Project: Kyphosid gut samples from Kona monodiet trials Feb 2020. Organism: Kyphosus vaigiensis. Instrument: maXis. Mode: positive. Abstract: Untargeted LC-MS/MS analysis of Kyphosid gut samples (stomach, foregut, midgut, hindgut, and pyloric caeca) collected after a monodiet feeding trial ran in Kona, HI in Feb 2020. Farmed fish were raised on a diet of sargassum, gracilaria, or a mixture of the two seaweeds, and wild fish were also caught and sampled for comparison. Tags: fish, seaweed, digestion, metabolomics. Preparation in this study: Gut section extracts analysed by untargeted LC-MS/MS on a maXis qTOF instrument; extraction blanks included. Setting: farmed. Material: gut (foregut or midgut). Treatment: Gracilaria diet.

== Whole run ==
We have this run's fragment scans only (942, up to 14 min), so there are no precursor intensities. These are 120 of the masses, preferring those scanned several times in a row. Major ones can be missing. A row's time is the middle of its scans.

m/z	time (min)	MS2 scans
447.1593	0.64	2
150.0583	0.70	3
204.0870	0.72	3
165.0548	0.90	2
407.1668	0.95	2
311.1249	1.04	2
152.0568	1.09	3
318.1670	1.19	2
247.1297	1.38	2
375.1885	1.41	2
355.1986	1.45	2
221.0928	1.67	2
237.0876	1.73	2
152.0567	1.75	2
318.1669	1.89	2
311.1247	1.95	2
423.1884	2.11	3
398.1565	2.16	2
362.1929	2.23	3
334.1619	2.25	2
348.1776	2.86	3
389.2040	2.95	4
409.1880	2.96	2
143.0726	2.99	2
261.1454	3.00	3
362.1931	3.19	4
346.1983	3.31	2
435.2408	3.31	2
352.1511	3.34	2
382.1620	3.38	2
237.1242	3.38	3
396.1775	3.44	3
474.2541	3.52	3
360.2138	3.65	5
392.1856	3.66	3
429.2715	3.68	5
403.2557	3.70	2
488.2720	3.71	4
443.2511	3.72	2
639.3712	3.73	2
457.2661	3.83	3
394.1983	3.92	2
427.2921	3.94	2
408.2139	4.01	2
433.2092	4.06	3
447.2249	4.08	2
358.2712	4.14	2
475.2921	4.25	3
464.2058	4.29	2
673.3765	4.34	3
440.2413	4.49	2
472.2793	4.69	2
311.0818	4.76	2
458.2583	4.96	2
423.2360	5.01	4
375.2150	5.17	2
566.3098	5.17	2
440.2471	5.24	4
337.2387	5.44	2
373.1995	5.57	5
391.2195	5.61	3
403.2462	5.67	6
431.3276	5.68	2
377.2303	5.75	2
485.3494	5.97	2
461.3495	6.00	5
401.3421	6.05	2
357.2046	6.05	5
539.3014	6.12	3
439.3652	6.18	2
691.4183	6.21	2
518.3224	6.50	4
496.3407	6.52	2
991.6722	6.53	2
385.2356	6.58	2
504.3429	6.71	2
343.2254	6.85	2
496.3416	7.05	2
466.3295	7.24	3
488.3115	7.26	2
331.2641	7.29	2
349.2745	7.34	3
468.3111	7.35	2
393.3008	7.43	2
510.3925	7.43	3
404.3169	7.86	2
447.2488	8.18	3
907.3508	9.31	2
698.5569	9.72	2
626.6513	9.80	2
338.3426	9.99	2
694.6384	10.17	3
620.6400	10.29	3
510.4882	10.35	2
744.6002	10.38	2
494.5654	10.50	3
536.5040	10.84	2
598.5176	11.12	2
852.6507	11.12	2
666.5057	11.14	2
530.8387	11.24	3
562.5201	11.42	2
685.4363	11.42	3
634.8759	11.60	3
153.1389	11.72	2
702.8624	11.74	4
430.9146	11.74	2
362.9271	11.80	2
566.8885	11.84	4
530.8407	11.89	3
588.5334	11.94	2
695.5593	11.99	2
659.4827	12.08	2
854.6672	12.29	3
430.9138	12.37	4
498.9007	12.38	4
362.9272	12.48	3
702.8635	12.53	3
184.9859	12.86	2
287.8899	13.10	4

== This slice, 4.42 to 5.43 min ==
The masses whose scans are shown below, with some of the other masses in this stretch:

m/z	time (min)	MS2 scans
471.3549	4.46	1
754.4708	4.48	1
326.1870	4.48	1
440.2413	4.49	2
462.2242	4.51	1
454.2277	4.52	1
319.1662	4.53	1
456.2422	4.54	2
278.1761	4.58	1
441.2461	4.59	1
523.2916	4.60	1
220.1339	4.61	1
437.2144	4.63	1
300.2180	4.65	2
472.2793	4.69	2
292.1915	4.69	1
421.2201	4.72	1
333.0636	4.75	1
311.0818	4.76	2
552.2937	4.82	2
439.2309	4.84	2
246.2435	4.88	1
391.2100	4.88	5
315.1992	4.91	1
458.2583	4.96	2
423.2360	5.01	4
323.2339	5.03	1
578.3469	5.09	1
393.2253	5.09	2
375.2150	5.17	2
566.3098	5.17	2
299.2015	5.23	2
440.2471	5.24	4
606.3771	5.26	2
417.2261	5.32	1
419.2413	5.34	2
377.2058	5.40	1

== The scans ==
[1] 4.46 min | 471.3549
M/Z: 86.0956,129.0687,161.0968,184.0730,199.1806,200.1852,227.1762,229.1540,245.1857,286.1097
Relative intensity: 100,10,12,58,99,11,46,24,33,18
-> Fragments with one fitting formula: 86.0956 C5H12N+. No confident formula. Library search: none.

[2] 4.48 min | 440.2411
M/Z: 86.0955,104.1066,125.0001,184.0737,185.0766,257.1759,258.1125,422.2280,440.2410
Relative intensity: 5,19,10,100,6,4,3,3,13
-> Lipid PC 11:0 (C19H38NO8P, [M+H]+); chains and positions are not fixed.
Peak formulas, by exact mass: m/z 86.0955 C5H12N+ | m/z 104.1066 C5H14NO+ | m/z 125.0001 C2H6O4P+ | m/z 184.0737 C5H15NO4P+ | m/z 440.2410 C19H39NO8P+ (precursor)

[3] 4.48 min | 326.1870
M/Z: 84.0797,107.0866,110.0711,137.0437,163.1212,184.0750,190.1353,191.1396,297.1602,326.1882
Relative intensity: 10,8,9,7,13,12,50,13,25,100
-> Fragments with one fitting formula: 110.0711 C5H8N3+. Possible markers: 110.0711 (histidine immonium). Formula candidates: C19H24N3O2+ 0.43. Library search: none.

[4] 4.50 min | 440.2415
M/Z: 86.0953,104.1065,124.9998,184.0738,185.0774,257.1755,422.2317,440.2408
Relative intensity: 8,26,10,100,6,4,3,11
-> C19H39NO8P+; most likely C19H38NO8P as [M+H]+. No structure assigned. This scan alone may not settle the call.
Peak formulas, by exact mass: m/z 86.0953 C5H12N+ | m/z 104.1065 C5H14NO+ | m/z 124.9998 C2H6O4P+ | m/z 184.0738 C5H15NO4P+ | m/z 440.2408 C19H39NO8P+ (precursor)
Structure candidates for C19H39NO8P [M]+, most likely first: CCCCCC(=O)OC(COC(=O)CCCC)COP(=O)(O)OCC[N+](C)(C)C: 0.07 | none of these: 0.93

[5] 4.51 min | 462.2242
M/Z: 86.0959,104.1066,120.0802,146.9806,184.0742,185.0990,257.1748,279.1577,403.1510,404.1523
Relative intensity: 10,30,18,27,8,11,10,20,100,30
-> Appears at about the same time as scan 2, and together they fit one molecule, C19H38NO8P, as [M+H]+ there and [M+Na]+ here. So this ion is probably C19H38NNaO8P+.

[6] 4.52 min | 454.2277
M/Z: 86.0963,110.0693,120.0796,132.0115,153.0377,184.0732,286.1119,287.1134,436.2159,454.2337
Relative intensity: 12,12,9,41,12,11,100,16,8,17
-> Fragments with one fitting formula: 86.0963 C5H12N+. No confident formula. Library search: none.

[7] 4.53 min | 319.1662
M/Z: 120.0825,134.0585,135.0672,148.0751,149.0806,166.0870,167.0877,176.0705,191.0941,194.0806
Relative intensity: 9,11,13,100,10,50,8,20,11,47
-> C17H23N2O4+; most likely C17H22N2O4 as [M+H]+. No structure assigned.
Peak formulas, by exact mass: m/z 135.0672 C8H9NO+• | m/z 148.0751 C9H10NO+ | m/z 176.0705 C10H10NO2+ | m/z 191.0941 C11H13NO2+• | m/z 194.0806 C10H12NO3+

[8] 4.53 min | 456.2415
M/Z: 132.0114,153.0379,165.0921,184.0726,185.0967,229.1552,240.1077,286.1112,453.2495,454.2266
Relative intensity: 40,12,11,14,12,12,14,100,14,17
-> Ion formula probably C23H38NO6S+.
Peak formulas, by exact mass: m/z 132.0114 C4H6NO2S+ | m/z 286.1112 C13H20NO4S+
Structure candidates for C23H37NO6S [M+H]+, most likely first: 20-Hydroxy-leukotriene E4, NC(CSC(C=CC=CC=CCC=CCCCCCO)C(O)CCCC(=O)O)C(=O)O: 0.20 | Lipoxin E4, CCCCCC(O)C=CC=CC=CC=CC(SCC(N)C(=O)O)C(O)CCCC(=O)O: 0.10 | none of these: 0.70

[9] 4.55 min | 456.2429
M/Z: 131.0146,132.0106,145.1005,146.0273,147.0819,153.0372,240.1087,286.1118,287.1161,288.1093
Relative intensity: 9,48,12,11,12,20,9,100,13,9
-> Ion formula probably C23H38NO6S+.

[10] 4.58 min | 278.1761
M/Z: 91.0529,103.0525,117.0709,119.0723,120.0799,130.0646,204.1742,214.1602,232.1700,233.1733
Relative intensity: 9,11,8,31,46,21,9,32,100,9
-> C16H24NO3+; most likely C16H23NO3 as [M+H]+. No structure assigned.
Peak formulas, by exact mass: m/z 119.0723 C8H9N+• | m/z 120.0799 C8H10N+ | m/z 130.0646 C9H8N+ | m/z 204.1742 C14H22N+ | m/z 232.1700 C15H22NO+
Structure candidates for C16H23NO3 [M+H]+, most likely first: CCCCCC(=O)CNC(Cc1ccccc1)C(=O)O (in silico): 0.18 | none of these: 0.82

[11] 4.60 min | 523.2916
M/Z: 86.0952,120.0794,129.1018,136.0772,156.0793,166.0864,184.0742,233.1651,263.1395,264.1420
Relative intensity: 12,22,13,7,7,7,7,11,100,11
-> C29H39N4O5+; most likely C29H38N4O5 as [M+H]+. No structure assigned.
Peak formulas, by exact mass: m/z 86.0952 C5H12N+ | m/z 129.1018 C6H13N2O+ | m/z 166.0864 C9H12NO2+ | m/z 233.1651 C14H21N2O+ | m/z 263.1395 C14H19N2O3+
Structure candidates for C29H38N4O5 [M+H]+, most likely first: CCC(C)C(NC(=O)C(N)Cc1ccccc1)C(=O)N1CCCC1C(=O)NC(Cc1ccccc1)C(=O)O (in silico): 0.10 | CC(C)CC(NC(=O)C(N)Cc1ccccc1)C(=O)N1CCCC1C(=O)NC(Cc1ccccc1)C(=O)O (in silico): 0.09 | none of these: 0.81

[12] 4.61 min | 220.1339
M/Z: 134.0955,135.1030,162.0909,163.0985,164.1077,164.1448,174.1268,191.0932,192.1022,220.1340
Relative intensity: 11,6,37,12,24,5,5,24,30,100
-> C13H18NO2+; most likely C13H17NO2 as [M+H]+. No structure assigned.
Peak formulas, by exact mass: m/z 134.0955 C9H12N+ | m/z 135.1030 C9H13N+• | m/z 162.0909 C10H12NO+ | m/z 163.0985 C10H13NO+• | m/z 174.1268 C12H16N+ | m/z 191.0932 C11H13NO2+• | m/z 192.1022 C11H14NO2+ | m/z 220.1340 C13H18NO2+ (precursor)
Structure candidates for C13H17NO2 [M+H]+, most likely first: 2-ethoxy-4-pyrrolidin-1-ylbenzaldehyde, CCOc1cc(N2CCCC2)ccc1C=O: 0.20 | none of these: 0.80

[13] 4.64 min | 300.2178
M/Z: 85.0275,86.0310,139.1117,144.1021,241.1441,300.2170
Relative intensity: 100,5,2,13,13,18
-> [M+H]+ of CAR 9:1, C16H29NO4 (rule-based lipid annotation).
Peak formulas, by exact mass: m/z 85.0275 C4H5O2+ | m/z 144.1021 C7H14NO2+ | m/z 300.2170 C16H30NO4+ (precursor)

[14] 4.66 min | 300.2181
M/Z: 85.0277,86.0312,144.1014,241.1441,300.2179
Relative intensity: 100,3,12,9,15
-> Lipid: CAR 9:1 (C16H29NO4, [M+H]+). Double-bond position and branching are not determined.
Peak formulas, by exact mass: m/z 85.0277 C4H5O2+ | m/z 144.1014 C7H14NO2+ | m/z 300.2179 C16H30NO4+ (precursor)

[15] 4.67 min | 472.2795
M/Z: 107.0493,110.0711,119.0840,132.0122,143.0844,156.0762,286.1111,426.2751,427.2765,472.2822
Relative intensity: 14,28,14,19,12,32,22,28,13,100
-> Fragments with one fitting formula: 156.0762 C6H10N3O2+, 110.0711 C5H8N3+, 107.0493 C7H7O+. Possible markers: 110.0711 (histidine immonium). No confident formula. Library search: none.

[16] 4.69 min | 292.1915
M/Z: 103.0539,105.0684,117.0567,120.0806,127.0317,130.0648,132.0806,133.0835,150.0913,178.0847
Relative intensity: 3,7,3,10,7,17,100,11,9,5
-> C17H26NO3+; most likely C17H25NO3 as [M+H]+. No structure assigned.
Peak formulas, by exact mass: m/z 120.0806 C8H10N+ | m/z 130.0648 C9H8N+ | m/z 132.0806 C9H10N+ | m/z 150.0913 C9H12NO+

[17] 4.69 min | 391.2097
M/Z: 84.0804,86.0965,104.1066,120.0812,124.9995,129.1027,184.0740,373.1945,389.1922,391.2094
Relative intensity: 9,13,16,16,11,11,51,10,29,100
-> Fragments with one fitting formula: 120.0812 C8H10N+, 104.1066 C5H14NO+, 86.0965 C5H12N+, 84.0804 C5H10N+. Possible markers: 120.0812 (phenylalanine immonium), 104.1066 (choline), 84.0804 (lysine or pipecolate immonium). No confident formula. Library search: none.

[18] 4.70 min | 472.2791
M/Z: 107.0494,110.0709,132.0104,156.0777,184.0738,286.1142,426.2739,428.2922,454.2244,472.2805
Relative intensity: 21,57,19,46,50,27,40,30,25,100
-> Fragments with one fitting formula: 110.0709 C5H8N3+, 107.0494 C7H7O+. Possible markers: 110.0709 (histidine immonium). No confident formula. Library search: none.

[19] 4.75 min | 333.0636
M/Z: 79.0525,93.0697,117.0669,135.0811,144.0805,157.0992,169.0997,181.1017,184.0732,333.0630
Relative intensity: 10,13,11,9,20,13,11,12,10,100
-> Fragments with one fitting formula: 144.0805 C10H10N+, 93.0697 C7H9+. No confident formula. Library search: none.

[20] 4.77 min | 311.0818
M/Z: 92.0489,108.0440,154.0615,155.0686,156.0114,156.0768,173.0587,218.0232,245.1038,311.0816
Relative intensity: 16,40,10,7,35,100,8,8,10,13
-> Likely Sulfadimethoxine, COc1cc(NS(=O)(=O)c2ccc(N)cc2)nc(OC)n1 (C12H14N4O4S, [M+H]+). Likely class: Benzene and substituted derivatives.
Peak formulas, by exact mass: m/z 92.0489 C6H6N+ | m/z 108.0440 C6H6NO+ | m/z 154.0615 C6H8N3O2+ | m/z 156.0114 C6H6NO2S+ | m/z 156.0768 C6H10N3O2+ | m/z 218.0232 C6H8N3O4S+ | m/z 245.1038 C12H13N4O2+ | m/z 311.0816 C12H15N4O4S+ (precursor)
Structure candidates for C12H14N4O4S [M+H]+, most likely first: Sulfadimethoxine, COc1cc(NS(=O)(=O)c2ccc(N)cc2)nc(OC)n1: 0.79 | sulphamoprine, COc1cc(OC)nc(NS(=O)(=O)c2ccc(N)cc2)n1: 0.09 | Sulfadoxine, COc1ncnc(NS(=O)(=O)c2ccc(N)cc2)c1OC: 0.05 | none of these: 0.07

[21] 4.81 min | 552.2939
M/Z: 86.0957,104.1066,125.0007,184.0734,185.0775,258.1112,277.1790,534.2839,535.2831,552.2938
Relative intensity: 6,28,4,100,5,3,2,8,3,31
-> Formula candidates: C30H43NNaO7+ 0.82. Top candidate: [M+Na]+ of C30H43NO7. Under C30H43NNaO7+: assigned ions: 534.2839 C30H41NNaO6+, 104.1066 C5H14NO+, 86.0957 C5H12N+. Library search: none.

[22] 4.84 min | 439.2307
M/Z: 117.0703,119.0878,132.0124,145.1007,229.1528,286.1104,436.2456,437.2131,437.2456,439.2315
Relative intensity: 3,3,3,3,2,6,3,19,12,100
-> Fragments with one fitting formula: 145.1007 C11H13+, 117.0703 C9H9+. No confident formula. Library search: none.

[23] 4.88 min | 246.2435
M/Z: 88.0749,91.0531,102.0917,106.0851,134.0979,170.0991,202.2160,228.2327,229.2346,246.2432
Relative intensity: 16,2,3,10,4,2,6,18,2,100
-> Composition C14H32NO2+; not identified further.
Peak formulas, by exact mass: m/z 202.2160 C12H28NO+ | m/z 228.2327 C14H30NO+ | m/z 246.2432 C14H32NO2+ (precursor)

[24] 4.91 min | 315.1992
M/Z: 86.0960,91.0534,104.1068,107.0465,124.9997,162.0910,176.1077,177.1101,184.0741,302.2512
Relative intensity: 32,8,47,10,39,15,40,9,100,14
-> Fragments with one fitting formula: 104.1068 C5H14NO+, 91.0534 C7H7+, 86.0960 C5H12N+. Possible markers: 104.1068 (choline). No confident formula. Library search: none.

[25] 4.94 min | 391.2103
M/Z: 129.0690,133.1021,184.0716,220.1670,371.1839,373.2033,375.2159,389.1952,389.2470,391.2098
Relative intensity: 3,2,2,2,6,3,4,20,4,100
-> Ion formula probably C20H32NaO6+. This scan alone may not settle the call.

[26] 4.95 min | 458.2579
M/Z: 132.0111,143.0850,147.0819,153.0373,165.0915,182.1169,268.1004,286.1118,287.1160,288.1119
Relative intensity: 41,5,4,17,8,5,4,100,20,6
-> Ion formula probably C23H40NO6S+.

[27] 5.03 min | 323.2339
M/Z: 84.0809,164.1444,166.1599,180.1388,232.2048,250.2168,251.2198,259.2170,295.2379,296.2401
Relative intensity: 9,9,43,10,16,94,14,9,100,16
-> Neutral losses: CO to 295.2379. Fragments with one fitting formula: 84.0809 C5H10N+. No confident formula. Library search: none.

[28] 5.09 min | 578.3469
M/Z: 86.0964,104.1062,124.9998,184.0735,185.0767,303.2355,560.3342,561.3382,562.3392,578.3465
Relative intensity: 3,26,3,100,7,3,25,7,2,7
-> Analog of LPC 18:2; mass difference +58.0055, +C2H2O2. Likely C28H52NO9P, observed as [M+H]+.
Peak formulas, by exact mass: m/z 86.0964 C5H12N+ | m/z 104.1062 C5H14NO+ | m/z 124.9998 C2H6O4P+ | m/z 184.0735 C5H15NO4P+ | m/z 560.3342 C28H51NO8P+ | m/z 578.3465 C28H53NO9P+ (precursor)

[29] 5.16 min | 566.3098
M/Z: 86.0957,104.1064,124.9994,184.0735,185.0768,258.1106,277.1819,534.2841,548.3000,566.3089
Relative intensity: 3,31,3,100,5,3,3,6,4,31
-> Ion formula probably C26H49NO10P+.
Peak formulas, by exact mass: m/z 104.1064 C5H14NO+ | m/z 184.0735 C5H15NO4P+ | m/z 566.3089 C26H49NO10P+ (precursor)

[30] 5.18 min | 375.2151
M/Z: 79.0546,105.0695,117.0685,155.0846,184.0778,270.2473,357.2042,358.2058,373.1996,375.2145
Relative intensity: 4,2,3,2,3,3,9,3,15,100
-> Neutral losses: H2O to 357.2042. Fragments with one fitting formula: 155.0846 C12H11+, 105.0695 C8H9+, 79.0546 C6H7+. No confident formula. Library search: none.

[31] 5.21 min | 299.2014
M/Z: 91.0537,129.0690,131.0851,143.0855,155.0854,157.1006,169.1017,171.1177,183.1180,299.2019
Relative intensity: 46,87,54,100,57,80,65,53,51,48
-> Composition C20H27O2+; not identified further.
Peak formulas, by exact mass: m/z 91.0537 C7H7+ | m/z 129.0690 C10H9+ | m/z 131.0851 C10H11+ | m/z 143.0855 C11H11+ | m/z 155.0854 C12H11+ | m/z 157.1006 C12H13+ | m/z 169.1017 C13H13+ | m/z 299.2019 C20H27O2+ (precursor)

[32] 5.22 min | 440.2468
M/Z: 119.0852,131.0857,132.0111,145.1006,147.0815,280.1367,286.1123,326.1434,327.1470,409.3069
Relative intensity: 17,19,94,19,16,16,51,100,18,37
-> C23H38NO5S+; most likely C23H37NO5S as [M+H]+. No structure assigned.

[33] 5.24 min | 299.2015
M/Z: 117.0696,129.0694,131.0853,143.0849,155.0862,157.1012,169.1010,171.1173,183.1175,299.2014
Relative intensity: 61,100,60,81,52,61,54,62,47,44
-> Composition C20H27O2+; not identified further.
Peak formulas, by exact mass: m/z 117.0696 C9H9+ | m/z 129.0694 C10H9+ | m/z 131.0853 C10H11+ | m/z 143.0849 C11H11+ | m/z 157.1012 C12H13+ | m/z 169.1010 C13H13+ | m/z 171.1173 C13H15+ | m/z 299.2014 C20H27O2+ (precursor)

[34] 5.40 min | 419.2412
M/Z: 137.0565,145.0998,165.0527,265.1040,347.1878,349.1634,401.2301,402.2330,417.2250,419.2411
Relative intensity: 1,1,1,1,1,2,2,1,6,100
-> Ion formula probably C22H36NaO6+. This scan alone may not settle the call.

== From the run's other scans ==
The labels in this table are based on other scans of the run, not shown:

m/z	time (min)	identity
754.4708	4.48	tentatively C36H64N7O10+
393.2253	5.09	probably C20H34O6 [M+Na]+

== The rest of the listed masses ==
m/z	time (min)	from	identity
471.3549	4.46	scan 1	unlabelled
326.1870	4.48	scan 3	unlabelled
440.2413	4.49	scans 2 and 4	PC 11:0, C19H38NO8P [M+H]+
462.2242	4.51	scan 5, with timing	probably [M+Na]+ of the molecule that gives 440.2413 (PC 11:0)
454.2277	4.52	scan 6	unlabelled
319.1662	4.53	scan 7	probably C17H22N2O4 [M+H]+
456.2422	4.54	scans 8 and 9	tentatively C23H38NO6S+
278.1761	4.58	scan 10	probably C16H23NO3 [M+H]+
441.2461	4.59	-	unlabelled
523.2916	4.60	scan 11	probably C29H38N4O5 [M+H]+
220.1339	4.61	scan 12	probably C13H17NO2 [M+H]+
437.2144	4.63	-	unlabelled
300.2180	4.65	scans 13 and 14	CAR 9:1, C16H29NO4 [M+H]+
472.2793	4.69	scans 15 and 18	unlabelled
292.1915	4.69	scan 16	probably C17H25NO3 [M+H]+
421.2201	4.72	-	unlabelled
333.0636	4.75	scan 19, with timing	probably [M+Na]+ of the molecule that gives 311.0818 (likely Sulfadimethoxine), often an added standard
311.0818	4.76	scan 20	likely Sulfadimethoxine, C12H14N4O4S [M+H]+, often an added standard
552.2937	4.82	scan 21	unlabelled
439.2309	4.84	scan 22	unlabelled
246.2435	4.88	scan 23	C14H32NO2+
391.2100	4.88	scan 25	tentatively C20H32NaO6+
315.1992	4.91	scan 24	unlabelled
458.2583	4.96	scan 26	tentatively C23H40NO6S+
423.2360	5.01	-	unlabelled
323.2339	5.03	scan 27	unlabelled
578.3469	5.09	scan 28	probably C28H52NO9P [M+H]+
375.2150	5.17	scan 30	unlabelled
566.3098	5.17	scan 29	tentatively C26H49NO10P+
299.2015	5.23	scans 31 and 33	C20H27O2+
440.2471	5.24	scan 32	probably C23H37NO5S [M+H]+
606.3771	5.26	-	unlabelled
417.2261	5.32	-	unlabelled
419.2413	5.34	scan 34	tentatively C22H36NaO6+
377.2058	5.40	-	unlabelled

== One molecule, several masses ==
- At 4.49 min, 2 masses probably come from one molecule, PC 11:0 (C19H38NO8P): 440.2413 [M+H]+ and 462.2242 [M+Na]+.
- At 4.76 min, 2 masses probably come from one molecule, likely Sulfadimethoxine (C12H14N4O4S), often an added standard: 311.0818 [M+H]+ and 333.0636 [M+Na]+.